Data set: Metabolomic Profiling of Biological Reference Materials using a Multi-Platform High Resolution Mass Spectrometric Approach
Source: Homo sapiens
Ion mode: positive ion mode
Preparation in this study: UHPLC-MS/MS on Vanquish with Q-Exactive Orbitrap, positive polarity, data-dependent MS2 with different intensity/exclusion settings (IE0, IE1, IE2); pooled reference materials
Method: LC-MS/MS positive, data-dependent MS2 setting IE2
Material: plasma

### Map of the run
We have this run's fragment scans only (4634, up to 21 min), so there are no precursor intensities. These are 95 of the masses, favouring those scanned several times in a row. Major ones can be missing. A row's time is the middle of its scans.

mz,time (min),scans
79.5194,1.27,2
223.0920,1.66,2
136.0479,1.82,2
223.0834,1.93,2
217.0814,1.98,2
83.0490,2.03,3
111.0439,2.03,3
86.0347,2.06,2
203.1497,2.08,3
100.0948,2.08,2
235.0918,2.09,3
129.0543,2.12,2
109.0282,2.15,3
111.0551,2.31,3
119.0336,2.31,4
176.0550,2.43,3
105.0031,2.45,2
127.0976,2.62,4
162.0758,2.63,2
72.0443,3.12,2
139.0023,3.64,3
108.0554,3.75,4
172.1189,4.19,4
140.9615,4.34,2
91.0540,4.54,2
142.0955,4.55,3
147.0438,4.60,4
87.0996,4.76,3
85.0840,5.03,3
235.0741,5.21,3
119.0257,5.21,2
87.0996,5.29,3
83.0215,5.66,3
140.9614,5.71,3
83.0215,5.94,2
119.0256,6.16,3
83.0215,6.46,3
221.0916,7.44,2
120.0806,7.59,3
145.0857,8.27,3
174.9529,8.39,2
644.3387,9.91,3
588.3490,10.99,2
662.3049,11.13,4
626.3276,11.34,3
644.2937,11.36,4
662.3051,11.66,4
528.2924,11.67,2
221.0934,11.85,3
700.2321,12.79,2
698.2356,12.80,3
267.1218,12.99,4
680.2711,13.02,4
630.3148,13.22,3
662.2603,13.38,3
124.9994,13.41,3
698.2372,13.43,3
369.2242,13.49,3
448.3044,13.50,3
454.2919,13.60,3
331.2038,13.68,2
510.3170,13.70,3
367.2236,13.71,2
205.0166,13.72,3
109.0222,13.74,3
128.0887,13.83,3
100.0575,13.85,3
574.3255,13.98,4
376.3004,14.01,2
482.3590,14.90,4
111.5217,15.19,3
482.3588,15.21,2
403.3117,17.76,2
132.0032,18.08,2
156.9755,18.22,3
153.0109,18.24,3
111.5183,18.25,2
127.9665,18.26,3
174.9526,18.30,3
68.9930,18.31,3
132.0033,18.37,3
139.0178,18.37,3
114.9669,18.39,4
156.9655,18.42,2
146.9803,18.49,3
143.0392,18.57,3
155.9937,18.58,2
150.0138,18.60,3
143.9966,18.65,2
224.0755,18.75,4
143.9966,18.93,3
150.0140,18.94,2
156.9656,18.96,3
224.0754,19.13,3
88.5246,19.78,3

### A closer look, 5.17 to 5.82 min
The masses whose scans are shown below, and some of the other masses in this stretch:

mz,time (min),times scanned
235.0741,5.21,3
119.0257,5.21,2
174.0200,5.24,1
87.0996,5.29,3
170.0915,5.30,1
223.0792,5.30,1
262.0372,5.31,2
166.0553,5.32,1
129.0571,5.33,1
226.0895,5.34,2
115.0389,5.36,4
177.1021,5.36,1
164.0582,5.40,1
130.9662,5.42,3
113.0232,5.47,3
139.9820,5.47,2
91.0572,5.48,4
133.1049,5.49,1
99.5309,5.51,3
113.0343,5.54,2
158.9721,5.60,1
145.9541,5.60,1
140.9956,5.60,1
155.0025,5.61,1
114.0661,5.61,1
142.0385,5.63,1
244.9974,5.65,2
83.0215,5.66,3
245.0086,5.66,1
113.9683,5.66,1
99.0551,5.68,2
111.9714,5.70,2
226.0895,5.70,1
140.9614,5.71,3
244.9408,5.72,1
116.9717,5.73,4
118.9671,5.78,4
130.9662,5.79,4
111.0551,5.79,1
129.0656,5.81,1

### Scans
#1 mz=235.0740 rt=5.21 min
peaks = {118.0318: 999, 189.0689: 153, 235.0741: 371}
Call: Likely formula C8H14N2O4S ([M+H]+, ion C8H15N2O4S+).
Fragment ions:
- 118.0318 C4H8NOS+
- 189.0689 C7H13N2O2S+ (loss of CH2O2)
- 235.0741 C8H15N2O4S+ precursor
Ranked candidates for C8H14N2O4S [M+H]+:
- 14% CC(NC(=O)C1C[S+]([O-])CCN1)C(=O)O (in silico)
- 86% something else

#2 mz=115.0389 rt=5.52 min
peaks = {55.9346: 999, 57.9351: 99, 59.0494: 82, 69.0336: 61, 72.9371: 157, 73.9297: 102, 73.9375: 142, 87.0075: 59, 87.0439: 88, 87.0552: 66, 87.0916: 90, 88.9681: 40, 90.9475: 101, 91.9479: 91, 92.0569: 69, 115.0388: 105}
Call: The ion is C5H7O3+. A better scan would help confirm this. Some main peaks are unassigned, so the spectrum may be mixed.

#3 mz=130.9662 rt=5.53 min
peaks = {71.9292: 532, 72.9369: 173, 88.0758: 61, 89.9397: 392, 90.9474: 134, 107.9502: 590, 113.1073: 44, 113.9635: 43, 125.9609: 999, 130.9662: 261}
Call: Likely inorganic or metal-containing ion.

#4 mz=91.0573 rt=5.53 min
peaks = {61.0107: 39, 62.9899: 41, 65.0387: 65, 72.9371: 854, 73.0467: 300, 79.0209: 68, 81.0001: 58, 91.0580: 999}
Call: Mass differences fit H2O to 73.0467. No confident formula. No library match.

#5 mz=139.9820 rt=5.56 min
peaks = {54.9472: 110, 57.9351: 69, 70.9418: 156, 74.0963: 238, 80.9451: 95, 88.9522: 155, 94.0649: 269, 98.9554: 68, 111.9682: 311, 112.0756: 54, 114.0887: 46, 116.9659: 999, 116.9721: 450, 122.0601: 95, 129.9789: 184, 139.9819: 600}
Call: Likely inorganic or metal-containing ion.

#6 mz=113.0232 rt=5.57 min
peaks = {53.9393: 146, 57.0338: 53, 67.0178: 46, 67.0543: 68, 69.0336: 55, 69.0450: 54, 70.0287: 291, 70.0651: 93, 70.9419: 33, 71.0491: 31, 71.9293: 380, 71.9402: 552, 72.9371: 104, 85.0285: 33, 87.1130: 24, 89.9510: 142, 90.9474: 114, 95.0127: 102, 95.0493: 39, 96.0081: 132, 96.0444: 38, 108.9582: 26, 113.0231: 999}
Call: Mass differences fit H2O to 95.0127. Low-mass fragments fit 95.0127 C5H3O2+, 85.0285 C4H5O2+, 69.0336 C4H5O+, 67.0178 C4H3O+, 57.0338 C3H5O+. No confident formula. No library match.

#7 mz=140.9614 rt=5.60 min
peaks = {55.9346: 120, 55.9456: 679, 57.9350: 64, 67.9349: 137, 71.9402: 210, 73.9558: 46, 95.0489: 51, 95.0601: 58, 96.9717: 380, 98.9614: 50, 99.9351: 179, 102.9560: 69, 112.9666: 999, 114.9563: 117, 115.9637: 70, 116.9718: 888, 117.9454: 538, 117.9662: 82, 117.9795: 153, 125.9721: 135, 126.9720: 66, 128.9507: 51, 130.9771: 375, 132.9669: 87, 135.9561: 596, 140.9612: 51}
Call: Likely inorganic or metal-containing ion.

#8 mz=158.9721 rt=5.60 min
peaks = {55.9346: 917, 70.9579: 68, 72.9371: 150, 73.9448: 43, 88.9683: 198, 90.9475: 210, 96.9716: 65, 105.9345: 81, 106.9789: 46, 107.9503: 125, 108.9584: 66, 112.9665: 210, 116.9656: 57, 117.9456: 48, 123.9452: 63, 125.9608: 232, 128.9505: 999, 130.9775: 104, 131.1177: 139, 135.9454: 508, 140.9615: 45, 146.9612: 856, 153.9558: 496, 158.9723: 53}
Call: Likely inorganic or metal-containing ion.

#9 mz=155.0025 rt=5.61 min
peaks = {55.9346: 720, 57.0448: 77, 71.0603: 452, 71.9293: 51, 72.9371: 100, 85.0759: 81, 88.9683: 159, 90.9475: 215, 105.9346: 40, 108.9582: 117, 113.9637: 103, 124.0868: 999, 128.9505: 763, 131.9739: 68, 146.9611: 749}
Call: Likely inorganic or metal-containing ion.

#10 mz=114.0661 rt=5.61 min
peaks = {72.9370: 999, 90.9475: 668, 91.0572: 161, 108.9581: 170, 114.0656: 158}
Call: Best ion formula, uncertain: C4H8N3O+. The call may need more than this one scan. Some main peaks are unassigned, so the spectrum may be mixed.

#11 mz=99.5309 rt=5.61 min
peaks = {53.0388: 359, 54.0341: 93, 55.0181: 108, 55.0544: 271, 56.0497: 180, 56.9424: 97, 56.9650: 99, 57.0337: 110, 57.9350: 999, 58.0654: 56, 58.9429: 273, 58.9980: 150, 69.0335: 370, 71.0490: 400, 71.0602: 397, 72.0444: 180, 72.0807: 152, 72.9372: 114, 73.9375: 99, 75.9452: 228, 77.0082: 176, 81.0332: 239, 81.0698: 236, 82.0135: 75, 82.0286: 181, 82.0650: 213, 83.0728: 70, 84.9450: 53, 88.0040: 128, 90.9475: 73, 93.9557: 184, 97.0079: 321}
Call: No confident formula. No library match.

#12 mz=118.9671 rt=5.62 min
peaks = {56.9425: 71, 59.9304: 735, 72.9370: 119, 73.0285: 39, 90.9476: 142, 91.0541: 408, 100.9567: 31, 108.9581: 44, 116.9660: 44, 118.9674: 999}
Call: Likely inorganic or metal-containing ion.

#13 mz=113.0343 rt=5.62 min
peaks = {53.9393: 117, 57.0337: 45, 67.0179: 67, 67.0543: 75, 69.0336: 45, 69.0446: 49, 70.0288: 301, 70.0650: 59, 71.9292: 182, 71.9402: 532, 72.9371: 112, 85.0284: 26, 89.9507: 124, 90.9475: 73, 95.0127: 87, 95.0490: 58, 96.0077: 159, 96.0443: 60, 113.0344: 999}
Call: Likely formula C4H4N2O2 ([M+H]+, ion C4H5N2O2+).

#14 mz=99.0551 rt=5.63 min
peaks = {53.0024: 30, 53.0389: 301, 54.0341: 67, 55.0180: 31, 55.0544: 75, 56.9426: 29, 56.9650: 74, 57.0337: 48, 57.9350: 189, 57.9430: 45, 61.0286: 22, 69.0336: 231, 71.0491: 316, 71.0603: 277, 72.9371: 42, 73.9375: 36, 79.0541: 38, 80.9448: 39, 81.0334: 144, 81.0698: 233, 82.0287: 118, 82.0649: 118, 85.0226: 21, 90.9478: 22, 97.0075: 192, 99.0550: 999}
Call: The ion is C4H7N2O+.

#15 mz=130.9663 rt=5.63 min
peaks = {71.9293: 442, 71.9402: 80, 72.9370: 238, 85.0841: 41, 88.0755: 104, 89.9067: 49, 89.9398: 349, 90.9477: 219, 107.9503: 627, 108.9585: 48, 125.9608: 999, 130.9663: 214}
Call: Likely inorganic or metal-containing ion.

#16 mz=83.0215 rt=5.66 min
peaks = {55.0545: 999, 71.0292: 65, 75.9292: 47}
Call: Best ion formula, uncertain: CH4N2NaO+. A better scan would help confirm this.

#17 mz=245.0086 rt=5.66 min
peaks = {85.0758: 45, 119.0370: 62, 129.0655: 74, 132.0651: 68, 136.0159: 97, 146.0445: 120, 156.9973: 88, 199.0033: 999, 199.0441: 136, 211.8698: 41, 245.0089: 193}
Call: Mass differences fit CH2O2 to 199.0033. Tentative formulas, best first: C6H11Cl2N2O4+, score 0.17. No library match.

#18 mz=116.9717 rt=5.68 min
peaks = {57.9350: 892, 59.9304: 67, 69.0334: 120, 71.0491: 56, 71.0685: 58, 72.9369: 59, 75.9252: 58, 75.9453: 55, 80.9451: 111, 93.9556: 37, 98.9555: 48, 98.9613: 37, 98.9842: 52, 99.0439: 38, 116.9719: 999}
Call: Likely inorganic or metal-containing ion.

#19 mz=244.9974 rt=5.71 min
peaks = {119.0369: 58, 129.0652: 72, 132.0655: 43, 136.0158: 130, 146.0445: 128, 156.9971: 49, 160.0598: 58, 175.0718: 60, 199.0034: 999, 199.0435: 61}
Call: No confident formula. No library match.

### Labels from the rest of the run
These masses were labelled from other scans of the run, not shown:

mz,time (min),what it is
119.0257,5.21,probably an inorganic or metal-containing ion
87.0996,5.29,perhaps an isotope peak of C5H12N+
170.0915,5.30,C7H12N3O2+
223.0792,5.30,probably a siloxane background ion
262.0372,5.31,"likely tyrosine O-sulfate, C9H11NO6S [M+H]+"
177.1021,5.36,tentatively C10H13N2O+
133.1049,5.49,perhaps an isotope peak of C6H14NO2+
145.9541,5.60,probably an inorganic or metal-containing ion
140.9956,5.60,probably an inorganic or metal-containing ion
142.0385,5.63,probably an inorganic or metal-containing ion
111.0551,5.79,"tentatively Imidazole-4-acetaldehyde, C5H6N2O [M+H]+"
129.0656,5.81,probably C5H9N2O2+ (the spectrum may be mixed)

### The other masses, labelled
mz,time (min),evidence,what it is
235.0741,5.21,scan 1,probably C8H14N2O4S [M+H]+
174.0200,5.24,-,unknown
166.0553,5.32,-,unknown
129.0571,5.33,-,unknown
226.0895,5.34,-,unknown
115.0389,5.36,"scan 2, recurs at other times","probably C5H7O3+ (the spectrum may be mixed) (perhaps background, or a peak's tail)"
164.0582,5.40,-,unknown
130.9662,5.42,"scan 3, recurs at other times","probably an inorganic or metal-containing ion (perhaps background, or a peak's tail)"
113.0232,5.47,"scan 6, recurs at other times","unknown (perhaps background, or a peak's tail)"
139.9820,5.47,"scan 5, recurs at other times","probably an inorganic or metal-containing ion (perhaps background, or a peak's tail)"
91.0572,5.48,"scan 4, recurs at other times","unknown (perhaps background, or a peak's tail)"
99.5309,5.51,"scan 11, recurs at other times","unknown (perhaps background, or a peak's tail)"
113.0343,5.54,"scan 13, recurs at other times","probably C4H4N2O2 [M+H]+ (perhaps background, or a peak's tail)"
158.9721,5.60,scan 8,probably an inorganic or metal-containing ion
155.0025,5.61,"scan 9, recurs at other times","probably an inorganic or metal-containing ion (perhaps background, or a peak's tail)"
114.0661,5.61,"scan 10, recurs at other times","tentatively C4H8N3O+ (the spectrum may be mixed) (perhaps background, or a peak's tail)"
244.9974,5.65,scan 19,unknown
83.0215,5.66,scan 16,tentatively CH4N2NaO+
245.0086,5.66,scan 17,unknown
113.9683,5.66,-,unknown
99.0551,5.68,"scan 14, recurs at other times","probably C4H7N2O+ (perhaps background, or a peak's tail)"
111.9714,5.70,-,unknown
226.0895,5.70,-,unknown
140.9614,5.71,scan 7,probably an inorganic or metal-containing ion
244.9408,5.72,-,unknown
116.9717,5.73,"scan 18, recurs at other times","probably an inorganic or metal-containing ion (perhaps background, or a peak's tail)"
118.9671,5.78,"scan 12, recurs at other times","probably an inorganic or metal-containing ion (perhaps background, or a peak's tail)"
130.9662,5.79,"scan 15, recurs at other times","probably an inorganic or metal-containing ion (perhaps background, or a peak's tail)"